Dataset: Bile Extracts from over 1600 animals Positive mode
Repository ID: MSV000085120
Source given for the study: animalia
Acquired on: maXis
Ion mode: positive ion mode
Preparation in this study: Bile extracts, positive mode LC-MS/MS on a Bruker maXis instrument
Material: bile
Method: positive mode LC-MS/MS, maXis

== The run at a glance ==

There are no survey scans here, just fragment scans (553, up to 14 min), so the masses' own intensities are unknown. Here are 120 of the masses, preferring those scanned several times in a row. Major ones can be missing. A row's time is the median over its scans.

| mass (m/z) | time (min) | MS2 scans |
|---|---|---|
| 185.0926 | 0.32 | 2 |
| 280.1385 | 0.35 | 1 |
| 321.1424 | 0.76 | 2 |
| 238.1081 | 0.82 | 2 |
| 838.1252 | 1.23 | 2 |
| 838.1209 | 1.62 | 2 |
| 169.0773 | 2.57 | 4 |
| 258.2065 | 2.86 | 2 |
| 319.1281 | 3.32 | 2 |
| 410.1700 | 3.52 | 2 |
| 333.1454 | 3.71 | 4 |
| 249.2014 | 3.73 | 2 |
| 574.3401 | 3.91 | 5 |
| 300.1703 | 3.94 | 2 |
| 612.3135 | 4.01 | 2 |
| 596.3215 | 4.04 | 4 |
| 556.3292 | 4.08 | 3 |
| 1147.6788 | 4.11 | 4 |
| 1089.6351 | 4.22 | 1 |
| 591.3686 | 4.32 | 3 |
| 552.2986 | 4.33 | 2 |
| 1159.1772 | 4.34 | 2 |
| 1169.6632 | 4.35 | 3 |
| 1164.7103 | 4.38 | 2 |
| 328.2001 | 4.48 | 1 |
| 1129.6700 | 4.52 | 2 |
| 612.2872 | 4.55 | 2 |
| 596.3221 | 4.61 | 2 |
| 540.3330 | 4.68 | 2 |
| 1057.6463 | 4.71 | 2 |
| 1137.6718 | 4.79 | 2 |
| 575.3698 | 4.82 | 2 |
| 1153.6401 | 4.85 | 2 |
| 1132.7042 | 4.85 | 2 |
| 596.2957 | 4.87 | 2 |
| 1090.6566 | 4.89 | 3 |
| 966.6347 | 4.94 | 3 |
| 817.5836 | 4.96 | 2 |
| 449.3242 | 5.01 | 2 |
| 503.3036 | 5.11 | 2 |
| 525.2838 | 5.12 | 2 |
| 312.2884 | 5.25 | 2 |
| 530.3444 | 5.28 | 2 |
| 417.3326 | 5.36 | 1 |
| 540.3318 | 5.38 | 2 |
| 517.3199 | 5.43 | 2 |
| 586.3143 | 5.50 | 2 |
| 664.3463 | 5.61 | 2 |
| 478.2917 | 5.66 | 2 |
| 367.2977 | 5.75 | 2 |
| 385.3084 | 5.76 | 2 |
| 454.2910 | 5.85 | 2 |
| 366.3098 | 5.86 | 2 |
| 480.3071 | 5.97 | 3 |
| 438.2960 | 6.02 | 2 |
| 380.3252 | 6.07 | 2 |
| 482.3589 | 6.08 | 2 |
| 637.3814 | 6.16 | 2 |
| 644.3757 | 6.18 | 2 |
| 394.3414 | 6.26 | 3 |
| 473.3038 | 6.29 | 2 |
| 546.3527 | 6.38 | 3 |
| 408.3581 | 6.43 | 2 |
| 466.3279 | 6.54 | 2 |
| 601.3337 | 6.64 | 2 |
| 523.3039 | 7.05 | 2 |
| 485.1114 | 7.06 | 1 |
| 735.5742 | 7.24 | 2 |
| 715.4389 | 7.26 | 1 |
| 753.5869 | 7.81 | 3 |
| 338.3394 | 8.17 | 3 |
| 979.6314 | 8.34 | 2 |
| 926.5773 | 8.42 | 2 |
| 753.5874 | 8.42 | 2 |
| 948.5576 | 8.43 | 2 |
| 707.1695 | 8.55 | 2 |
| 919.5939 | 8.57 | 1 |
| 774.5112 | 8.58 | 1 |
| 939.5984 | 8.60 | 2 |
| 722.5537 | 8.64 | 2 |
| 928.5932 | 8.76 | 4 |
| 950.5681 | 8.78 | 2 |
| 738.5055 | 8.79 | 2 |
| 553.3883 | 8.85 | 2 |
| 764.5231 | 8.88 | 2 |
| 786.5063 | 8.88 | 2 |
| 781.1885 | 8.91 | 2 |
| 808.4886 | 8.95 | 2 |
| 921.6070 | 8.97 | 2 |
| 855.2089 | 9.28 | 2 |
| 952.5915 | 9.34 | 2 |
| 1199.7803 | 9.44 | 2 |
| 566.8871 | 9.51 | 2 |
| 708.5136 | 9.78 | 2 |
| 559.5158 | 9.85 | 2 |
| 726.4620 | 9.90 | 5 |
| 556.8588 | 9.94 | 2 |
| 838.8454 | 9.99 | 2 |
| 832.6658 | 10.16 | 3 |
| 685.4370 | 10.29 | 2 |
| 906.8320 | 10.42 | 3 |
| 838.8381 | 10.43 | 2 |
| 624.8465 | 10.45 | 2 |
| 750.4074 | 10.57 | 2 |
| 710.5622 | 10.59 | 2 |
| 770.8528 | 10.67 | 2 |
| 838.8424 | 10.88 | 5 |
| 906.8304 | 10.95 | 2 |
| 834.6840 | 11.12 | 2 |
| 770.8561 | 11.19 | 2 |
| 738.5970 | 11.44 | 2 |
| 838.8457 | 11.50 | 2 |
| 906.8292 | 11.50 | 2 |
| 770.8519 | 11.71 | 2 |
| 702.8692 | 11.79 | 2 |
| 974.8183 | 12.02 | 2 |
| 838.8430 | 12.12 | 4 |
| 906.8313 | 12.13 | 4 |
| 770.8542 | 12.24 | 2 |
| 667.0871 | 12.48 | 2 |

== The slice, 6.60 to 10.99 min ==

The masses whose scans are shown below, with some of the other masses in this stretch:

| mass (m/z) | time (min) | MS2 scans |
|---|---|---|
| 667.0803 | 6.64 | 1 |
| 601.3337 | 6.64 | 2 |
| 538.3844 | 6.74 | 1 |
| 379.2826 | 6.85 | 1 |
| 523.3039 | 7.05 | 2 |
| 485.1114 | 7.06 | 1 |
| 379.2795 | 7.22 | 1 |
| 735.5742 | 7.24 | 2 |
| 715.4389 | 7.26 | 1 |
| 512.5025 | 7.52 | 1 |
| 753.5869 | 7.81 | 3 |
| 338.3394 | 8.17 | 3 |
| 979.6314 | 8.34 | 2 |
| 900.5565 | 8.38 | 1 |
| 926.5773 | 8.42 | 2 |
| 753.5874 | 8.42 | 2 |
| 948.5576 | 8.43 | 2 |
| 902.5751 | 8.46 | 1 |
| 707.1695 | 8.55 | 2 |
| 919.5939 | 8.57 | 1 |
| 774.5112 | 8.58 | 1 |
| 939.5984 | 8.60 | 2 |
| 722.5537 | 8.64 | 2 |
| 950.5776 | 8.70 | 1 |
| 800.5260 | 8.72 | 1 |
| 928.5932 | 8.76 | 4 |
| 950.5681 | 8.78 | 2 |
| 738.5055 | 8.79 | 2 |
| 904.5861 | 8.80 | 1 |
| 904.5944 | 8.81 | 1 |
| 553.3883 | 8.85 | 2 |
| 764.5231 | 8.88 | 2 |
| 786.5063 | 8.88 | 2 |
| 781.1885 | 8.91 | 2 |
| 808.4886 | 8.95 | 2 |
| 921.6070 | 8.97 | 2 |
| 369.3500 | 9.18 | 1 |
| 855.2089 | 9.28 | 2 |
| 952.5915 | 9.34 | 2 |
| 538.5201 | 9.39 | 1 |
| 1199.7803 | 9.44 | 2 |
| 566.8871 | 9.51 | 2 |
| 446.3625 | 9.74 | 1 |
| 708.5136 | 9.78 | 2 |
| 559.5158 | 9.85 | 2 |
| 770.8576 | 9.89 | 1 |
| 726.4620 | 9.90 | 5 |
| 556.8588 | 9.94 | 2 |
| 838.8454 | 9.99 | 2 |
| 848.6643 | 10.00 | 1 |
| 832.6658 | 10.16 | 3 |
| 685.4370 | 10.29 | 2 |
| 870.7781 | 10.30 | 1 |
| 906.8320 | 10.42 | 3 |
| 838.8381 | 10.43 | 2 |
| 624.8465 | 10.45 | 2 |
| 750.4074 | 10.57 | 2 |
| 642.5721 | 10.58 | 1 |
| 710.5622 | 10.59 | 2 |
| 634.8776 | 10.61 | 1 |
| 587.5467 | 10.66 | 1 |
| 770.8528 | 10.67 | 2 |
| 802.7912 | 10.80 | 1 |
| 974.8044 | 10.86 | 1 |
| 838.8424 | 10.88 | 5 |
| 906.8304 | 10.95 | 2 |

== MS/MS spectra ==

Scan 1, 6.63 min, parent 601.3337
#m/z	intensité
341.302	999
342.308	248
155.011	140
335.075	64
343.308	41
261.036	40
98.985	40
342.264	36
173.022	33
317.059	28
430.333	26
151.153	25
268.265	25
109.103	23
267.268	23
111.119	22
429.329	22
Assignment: Likely the lipid LPI 18:0 (C27H53O12P, [M+H]+).
Annotated peaks:
- 155.011 C3H8O5P+
- 261.036 C6H14O9P+
- 335.075 C9H20O11P+
- 341.302 C21H41O3+

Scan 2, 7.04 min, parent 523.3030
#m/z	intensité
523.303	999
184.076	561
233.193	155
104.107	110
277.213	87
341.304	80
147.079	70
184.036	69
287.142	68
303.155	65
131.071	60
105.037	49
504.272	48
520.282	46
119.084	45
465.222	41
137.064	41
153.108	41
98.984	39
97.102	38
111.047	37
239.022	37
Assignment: Small ions: 104.107 C5H14NO+, 97.102 C7H13+. Possible markers: 104.107 (choline). No confident formula. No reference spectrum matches.

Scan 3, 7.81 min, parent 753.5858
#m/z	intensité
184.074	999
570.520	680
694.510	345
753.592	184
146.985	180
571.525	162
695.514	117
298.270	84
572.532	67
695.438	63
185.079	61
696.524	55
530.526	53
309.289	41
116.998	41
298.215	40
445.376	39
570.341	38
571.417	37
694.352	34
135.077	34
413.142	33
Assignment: Best ion formula, uncertain: C41H83N2NaO6P+.
Annotated peaks:
- 146.985 C4H4O4P+
- 694.510 C38H74NNaO6P+ loss of C3H9N
- 696.524 C38H76NNaO6P+ loss of C3H7N
- 753.592 C41H83N2NaO6P+ (precursor)

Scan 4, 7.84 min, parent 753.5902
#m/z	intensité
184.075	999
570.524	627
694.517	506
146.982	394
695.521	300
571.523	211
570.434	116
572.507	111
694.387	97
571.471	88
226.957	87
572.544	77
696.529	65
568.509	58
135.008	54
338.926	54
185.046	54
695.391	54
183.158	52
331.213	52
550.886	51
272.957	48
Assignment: Best ion formula, uncertain: C41H83N2NaO6P+.
Annotated peaks:
- 146.982 C2H5NaO4P+
- 694.517 C38H74NNaO6P+ loss of C3H9N
- 696.529 C38H76NNaO6P+ loss of C3H7N

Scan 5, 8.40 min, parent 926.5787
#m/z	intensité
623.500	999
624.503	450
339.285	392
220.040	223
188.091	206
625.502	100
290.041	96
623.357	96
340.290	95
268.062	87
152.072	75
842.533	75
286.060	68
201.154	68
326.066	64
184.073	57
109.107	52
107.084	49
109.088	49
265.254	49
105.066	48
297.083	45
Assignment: Best ion formula, uncertain: C49H85NO13P+.
Annotated peaks:
- 152.072 C8H10NO2+
- 184.073 C5H15NO4P+
- 188.091 C8H14NO4+
- 265.254 C18H33O+
- 268.062 C15H10NO4+
- 290.041 C10H13NO7P+
- 326.066 C17H12NO6+
- 623.357 C30H56O11P+
- 842.533 C48H77NO9P+

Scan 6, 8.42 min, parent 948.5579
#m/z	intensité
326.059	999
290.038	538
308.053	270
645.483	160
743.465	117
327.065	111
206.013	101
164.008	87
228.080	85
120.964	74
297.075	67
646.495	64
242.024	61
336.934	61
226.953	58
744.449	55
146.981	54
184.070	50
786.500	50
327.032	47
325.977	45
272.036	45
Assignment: [M+Na]+ of C49H84NO13P; a weak lead is CCC=CCC=CCC=CCC=CCC=CCC=CCCC(=O)OC(COC(=O)CCCCCCCCCCCCCCC)COP(=O)(O)OCCNCC1(O)OCC(O)C(O)C1O or something close to it. Class: Glycerophospholipids.
Annotated peaks:
- 146.981 C2H5NaO4P+
- 164.008 C2H8NNaO4P+
- 228.080 C17H10N+
Ranked candidates for C49H84NO13P [M+Na]+:
- 0.46 CCC=CCC=CCC=CCC=CCC=CCC=CCCC(=O)OC(COC(=O)CCCCCCCCCCCCCCC)COP(=O)(O)OCCNCC1(O)OCC(O)C(O)C1O
- 0.07 CCCCCC=CCC=CCC=CCC=CCCCC(=O)OC(COC(=O)CCCCCCCC=CCC=CCCCCC)COP(=O)(O)OCCNCC1(O)OCC(O)C(O)C1O
- 0.47 not listed

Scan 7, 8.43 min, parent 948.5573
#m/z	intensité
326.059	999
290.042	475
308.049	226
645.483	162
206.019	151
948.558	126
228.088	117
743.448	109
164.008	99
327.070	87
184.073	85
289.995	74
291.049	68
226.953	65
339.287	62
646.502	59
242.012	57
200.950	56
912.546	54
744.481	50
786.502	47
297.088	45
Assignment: Ion C49H84NNaO13P+, likely [M+Na]+ of C49H84NO13P; structure open.
Annotated peaks:
- 164.008 C2H8NNaO4P+
- 206.019 C4H10NNaO5P+
- 786.502 C43H74NNaO8P+ loss of C6H10O5
- 948.558 C49H84NNaO13P+ (precursor)
Ranked candidates for C49H84NO13P [M+Na]+:
- 0.46 CCC=CCC=CCC=CCC=CCC=CCC=CCCC(=O)OC(COC(=O)CCCCCCCCCCCCCCC)COP(=O)(O)OCCNCC1(O)OCC(O)C(O)C1O
- 0.07 CCCCCC=CCC=CCC=CCC=CCCCC(=O)OC(COC(=O)CCCCCCCC=CCC=CCCCCC)COP(=O)(O)OCCNCC1(O)OCC(O)C(O)C1O
- 0.47 not listed

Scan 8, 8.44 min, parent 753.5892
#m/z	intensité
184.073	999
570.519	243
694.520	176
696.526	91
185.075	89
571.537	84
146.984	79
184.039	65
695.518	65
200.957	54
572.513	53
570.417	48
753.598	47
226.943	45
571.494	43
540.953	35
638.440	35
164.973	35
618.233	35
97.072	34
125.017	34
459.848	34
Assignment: Best ion formula, uncertain: C41H83N2NaO6P+.
Annotated peaks:
- 146.984 C4H4O4P+
- 696.526 C38H76NNaO6P+ loss of C3H7N

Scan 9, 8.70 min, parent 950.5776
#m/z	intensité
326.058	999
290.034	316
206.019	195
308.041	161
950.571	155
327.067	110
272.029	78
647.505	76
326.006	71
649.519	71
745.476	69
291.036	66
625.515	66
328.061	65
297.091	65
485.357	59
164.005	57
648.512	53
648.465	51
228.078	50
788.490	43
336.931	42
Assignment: Ion C49H86NNaO13P+, likely [M+Na]+ of C49H86NO13P; structure open. Class: Glycerophospholipids.
Annotated peaks:
- 206.019 C4H10NNaO5P+
- 272.029 C8H12NNaO6P+
- 308.041 C13H10NO8+
- 950.571 C49H86NNaO13P+ (precursor)
Ranked candidates for C49H86NO13P [M+Na]+:
- 0.16 CCCCCC=CCC=CCC=CCC=CCCCC(=O)OC(COC(=O)CCCCCCCC=CCCCCCCCC)COP(=O)(O)OCCNCC1(O)OCC(O)C(O)C1O (in silico)
- 0.03 CCCCCC=CCC=CCC=CCC=CCCCC(=O)OCC(COP(=O)(O)OCCNCC1(O)OCC(O)C(O)C1O)OC(=O)CCCCCCCC=CCCCCCCCC (in silico)
- 0.81 not listed

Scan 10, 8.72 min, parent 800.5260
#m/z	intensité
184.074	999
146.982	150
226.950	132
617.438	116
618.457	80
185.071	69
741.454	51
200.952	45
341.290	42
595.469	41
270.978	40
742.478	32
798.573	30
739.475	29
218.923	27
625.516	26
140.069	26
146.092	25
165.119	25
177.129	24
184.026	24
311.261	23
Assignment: Best ion formula, uncertain: C46H75NO8P+. A better scan would help confirm this.
Annotated peaks:
- 741.454 C43H66O8P+ loss of C3H9N

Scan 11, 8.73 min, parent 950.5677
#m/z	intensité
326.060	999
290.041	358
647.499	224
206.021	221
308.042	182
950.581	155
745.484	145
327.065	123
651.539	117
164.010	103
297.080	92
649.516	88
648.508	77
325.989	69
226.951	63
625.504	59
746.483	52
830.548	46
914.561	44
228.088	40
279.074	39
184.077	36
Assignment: Ion C49H86NNaO13P+, likely [M+Na]+ of C49H86NO13P; structure open. Class: Glycerophospholipids.
Annotated peaks:
- 228.088 C10H14NO5+
- 950.581 C49H86NNaO13P+ (precursor)
Ranked candidates for C49H86NO13P [M+Na]+:
- 0.16 CCCCCC=CCC=CCC=CCC=CCCCC(=O)OC(COC(=O)CCCCCCCC=CCCCCCCCC)COP(=O)(O)OCCNCC1(O)OCC(O)C(O)C1O (in silico)
- 0.03 CCCCCC=CCC=CCC=CCC=CCCCC(=O)OCC(COP(=O)(O)OCCNCC1(O)OCC(O)C(O)C1O)OC(=O)CCCCCCCC=CCCCCCCCC (in silico)
- 0.81 not listed

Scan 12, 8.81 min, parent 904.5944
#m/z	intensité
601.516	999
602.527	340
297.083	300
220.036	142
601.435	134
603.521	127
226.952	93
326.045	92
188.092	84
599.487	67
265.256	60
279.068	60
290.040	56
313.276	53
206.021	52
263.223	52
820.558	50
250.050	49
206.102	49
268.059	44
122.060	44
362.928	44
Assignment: Ion C47H87NO13P+, likely [M+H]+ of C47H86NO13P; structure open. Class: Glycerophospholipids. A better scan would help confirm this.
Annotated peaks:
- 122.060 C7H8NO+
- 188.092 C8H14NO4+
- 206.021 C6H9NO5P+
- 206.102 C8H16NO5+
- 220.036 C7H11NO5P+
- 250.050 C15H8NO3+
- 263.223 C14H31O4+
- 599.487 C35H67O7+
- 601.516 C39H69O4+
- 602.527 C35H73NO4P+

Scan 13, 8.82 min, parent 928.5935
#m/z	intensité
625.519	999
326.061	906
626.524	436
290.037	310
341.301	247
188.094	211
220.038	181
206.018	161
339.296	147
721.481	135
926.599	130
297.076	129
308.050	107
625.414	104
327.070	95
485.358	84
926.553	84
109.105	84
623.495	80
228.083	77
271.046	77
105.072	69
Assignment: Appears at about the same time as scan 9, and the two masses fit one molecule, C49H86NO13P, as [M+Na]+ there and [M+H]+ here. The ion is then C49H87NO13P+.
Annotated peaks:
- 271.046 C11H11O8+
- 297.076 C17H13O5+
Ranked candidates for C49H86NO13P [M+H]+:
- 0.11 CCC=CCC=CCC=CCC=CCC=CCCCC(=O)OC(COC(=O)CCCCCCCCCCCCCCCCC)COP(=O)(O)OCCNCC1(O)OCC(O)C(O)C1O
- 0.89 not listed

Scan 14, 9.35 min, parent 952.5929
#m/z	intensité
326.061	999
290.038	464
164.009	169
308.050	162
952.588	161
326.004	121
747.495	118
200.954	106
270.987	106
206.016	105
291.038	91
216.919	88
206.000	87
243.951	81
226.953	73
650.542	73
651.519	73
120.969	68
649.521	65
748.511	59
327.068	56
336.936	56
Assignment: [M+Na]+ of C49H88NO13P; a weak lead is CCCCCC=CCC=CCC=CCC=CCCCCCC(=O)OC(COC(=O)CCCCCCCCCCCCCCC)COP(=O)(O)OCCNCC1(O)OCC(O)C(O)C1O or something close to it. A better scan would help confirm this.
Annotated peaks:
- 120.969 C2H2O4P+
- 164.009 C2H8NNaO4P+
- 206.000 C9H5NO3P+
- 243.951 C3H3NO10P+
- 291.038 C12H13NaO5P+
- 952.588 C49H88NNaO13P+ (precursor)

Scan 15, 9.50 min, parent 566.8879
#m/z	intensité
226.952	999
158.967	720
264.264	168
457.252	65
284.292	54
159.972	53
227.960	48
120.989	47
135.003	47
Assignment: Likely salt cluster ion.

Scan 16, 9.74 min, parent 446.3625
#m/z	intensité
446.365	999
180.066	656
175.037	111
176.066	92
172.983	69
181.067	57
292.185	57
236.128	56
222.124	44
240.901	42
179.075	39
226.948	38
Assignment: Best ion formula, uncertain: C28H48NO3+.
Annotated peaks:
- 180.066 C9H10NO3+
- 236.128 C13H18NO3+
- 446.365 C28H48NO3+ (precursor)
Ranked candidates for C28H47NO3 [M+H]+:
- 0.07 CCCCCCCCCCCCCCCCC1(C)CCc2c(N=O)c(O)c(C)c(C)c2O1
- 0.03 C=C(CCCCCCCCC)CCCCCCCCc1c(NC(C)=O)ccc(O)c1OC
- 0.90 not listed

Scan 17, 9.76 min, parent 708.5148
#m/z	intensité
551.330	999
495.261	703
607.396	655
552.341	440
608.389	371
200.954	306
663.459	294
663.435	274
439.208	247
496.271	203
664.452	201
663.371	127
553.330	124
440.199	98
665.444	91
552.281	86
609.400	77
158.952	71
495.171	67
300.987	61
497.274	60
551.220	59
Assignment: Losses from the precursor: C2H7N to 663.459. Formula candidates: C37H75NO9P+, score 0.34. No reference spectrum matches.

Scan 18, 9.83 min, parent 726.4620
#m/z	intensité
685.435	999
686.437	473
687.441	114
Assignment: Formula candidates: C35H68NO14+, score 0.10. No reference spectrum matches.

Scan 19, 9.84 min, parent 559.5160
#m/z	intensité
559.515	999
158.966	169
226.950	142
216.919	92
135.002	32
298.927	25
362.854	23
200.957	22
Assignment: Likely inorganic or metal-containing ion.

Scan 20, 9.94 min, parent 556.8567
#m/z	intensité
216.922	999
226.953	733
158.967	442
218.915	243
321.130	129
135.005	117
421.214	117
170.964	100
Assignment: Likely inorganic or metal-containing ion.

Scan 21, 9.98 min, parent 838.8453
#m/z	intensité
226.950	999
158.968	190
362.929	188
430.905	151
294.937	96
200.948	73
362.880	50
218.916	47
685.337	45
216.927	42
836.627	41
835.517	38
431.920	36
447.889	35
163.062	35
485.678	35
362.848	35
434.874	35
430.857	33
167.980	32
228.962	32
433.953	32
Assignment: Likely salt cluster ion: C12H8O20F6Na11+.

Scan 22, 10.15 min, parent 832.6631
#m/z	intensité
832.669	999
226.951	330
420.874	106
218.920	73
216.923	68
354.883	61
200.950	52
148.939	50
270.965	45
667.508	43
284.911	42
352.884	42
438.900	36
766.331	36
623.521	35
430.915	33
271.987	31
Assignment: Best ion formula, uncertain: C48H91NNaO8+. This ion alone may not settle the call.

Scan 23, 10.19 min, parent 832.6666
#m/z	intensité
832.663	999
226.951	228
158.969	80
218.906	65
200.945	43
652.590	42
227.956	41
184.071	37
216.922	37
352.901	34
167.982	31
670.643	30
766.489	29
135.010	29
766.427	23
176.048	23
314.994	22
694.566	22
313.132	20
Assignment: Best ion formula, uncertain: C48H91NNaO8+. This ion alone may not settle the call.

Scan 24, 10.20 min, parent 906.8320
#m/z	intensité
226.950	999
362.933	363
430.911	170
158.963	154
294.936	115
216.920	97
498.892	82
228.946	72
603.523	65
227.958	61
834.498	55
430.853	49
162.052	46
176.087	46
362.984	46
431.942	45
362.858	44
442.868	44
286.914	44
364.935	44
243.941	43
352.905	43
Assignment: Likely salt cluster ion. A better scan would help confirm this.

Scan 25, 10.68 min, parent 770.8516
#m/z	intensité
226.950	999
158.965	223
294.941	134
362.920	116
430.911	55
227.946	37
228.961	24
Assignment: Likely salt cluster ion.

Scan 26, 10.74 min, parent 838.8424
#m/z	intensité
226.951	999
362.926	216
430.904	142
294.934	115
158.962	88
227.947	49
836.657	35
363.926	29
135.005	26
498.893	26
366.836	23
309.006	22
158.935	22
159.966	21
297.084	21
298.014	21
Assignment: Likely salt cluster ion.

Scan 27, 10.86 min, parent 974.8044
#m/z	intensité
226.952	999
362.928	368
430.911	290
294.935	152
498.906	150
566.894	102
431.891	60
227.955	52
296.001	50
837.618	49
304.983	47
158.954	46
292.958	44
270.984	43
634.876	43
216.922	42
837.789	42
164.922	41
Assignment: Likely salt cluster ion: C14H10O24F6Na13+. A better scan would help confirm this.

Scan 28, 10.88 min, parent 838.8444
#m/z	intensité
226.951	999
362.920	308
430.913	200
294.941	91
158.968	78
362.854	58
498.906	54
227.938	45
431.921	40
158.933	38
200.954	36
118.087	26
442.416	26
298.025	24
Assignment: Likely salt cluster ion.

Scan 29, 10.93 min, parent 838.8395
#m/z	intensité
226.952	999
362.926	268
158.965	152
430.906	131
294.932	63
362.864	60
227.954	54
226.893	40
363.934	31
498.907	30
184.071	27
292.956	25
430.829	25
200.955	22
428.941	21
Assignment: Likely salt cluster ion.

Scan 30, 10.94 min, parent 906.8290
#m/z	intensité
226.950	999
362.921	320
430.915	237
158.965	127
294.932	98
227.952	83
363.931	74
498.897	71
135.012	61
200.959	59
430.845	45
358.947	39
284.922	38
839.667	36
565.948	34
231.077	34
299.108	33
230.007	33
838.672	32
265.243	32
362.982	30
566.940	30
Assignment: Likely salt cluster ion.

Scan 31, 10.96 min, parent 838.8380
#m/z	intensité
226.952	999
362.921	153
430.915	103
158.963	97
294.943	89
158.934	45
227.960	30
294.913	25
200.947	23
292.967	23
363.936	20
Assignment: Likely salt cluster ion.

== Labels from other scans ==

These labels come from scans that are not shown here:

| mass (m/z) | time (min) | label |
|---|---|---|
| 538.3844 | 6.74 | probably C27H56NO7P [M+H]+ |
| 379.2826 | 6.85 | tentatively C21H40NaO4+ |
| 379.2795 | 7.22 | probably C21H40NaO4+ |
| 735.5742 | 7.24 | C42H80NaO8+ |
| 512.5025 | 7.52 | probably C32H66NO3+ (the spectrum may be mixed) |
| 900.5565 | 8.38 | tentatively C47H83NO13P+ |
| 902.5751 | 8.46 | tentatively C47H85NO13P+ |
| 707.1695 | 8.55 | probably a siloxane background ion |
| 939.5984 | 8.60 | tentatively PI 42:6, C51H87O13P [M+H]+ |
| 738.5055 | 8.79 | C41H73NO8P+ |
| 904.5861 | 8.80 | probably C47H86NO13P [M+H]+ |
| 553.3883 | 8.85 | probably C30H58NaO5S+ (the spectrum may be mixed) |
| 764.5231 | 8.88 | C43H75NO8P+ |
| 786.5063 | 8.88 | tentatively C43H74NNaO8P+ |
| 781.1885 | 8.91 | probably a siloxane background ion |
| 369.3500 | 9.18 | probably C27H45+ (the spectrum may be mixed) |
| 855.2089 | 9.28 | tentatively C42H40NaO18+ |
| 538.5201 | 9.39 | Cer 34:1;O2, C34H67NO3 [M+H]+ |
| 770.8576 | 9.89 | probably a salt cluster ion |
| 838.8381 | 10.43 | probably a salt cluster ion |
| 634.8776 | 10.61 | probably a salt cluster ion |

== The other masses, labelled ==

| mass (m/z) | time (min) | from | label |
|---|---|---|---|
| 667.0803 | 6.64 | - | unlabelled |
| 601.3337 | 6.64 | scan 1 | likely LPI 18:0, C27H53O12P [M+H]+ |
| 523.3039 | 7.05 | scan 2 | unlabelled |
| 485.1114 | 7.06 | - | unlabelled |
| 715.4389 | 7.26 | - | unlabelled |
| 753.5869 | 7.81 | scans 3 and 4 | tentatively C41H83N2NaO6P+ |
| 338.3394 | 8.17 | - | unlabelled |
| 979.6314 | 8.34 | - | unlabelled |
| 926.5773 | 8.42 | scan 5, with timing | probably [M+H]+ of the molecule that gives 948.5576 (C49H84NO13P) |
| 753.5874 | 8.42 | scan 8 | tentatively C41H83N2NaO6P+ |
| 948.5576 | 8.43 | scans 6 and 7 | tentatively CCC=CCC=CCC=CCC=CCC=CCC=CCCC(=O)OC(COC(=O)CCCCCCCCCCCCCCC)COP(=O)(O)OCCNCC1(O)OCC(O)C(O)C1O or an isomer, C49H84NO13P [M+Na]+ |
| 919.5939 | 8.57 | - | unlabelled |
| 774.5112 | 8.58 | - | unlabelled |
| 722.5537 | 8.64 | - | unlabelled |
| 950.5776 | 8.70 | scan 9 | probably C49H86NO13P [M+Na]+ |
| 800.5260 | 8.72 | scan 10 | tentatively C46H75NO8P+ |
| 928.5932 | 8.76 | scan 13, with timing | probably [M+H]+ of the molecule that gives 950.5681 (C49H86NO13P) |
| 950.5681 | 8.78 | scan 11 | probably C49H86NO13P [M+Na]+ |
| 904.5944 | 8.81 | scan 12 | probably C47H86NO13P [M+H]+ |
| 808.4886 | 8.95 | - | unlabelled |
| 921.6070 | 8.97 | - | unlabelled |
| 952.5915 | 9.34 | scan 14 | tentatively CCCCCC=CCC=CCC=CCC=CCCCCCC(=O)OC(COC(=O)CCCCCCCCCCCCCCC)COP(=O)(O)OCCNCC1(O)OCC(O)C(O)C1O or an isomer, C49H88NO13P [M+Na]+ |
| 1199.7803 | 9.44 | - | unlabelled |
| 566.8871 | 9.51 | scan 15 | probably a salt cluster ion |
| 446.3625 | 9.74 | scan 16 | tentatively C28H48NO3+ |
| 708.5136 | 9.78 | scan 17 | unlabelled |
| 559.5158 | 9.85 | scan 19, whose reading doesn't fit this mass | unlabelled |
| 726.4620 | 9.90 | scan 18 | unlabelled |
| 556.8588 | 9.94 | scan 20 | probably an inorganic or metal-containing ion |
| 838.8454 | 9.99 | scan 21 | probably a salt cluster ion |
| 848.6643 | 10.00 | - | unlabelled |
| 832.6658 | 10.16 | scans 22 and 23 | tentatively C48H91NNaO8+ |
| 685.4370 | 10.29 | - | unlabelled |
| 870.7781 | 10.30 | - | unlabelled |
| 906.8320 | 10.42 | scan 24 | probably a salt cluster ion |
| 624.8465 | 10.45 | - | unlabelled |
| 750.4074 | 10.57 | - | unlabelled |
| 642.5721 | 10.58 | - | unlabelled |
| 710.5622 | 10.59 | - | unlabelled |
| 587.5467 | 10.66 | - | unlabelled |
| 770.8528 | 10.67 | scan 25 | probably a salt cluster ion |
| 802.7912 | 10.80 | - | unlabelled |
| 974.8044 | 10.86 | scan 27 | probably a salt cluster ion |
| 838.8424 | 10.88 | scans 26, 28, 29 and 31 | probably a salt cluster ion |
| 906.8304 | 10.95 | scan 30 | probably a salt cluster ion |

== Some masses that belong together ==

- At 8.43 min, 2 masses probably come from one molecule, tentatively CCC=CCC=CCC=CCC=CCC=CCC=CCCC(=O)OC(COC(=O)CCCCCCCCCCCCCCC)COP(=O)(O)OCCNCC1(O)OCC(O)C(O)C1O or an isomer (C49H84NO13P): 948.5576 [M+Na]+ and 926.5773 [M+H]+.
- At 8.78 min, 2 masses probably come from one molecule, C49H86NO13P: 950.5681 [M+Na]+ and 928.5932 [M+H]+.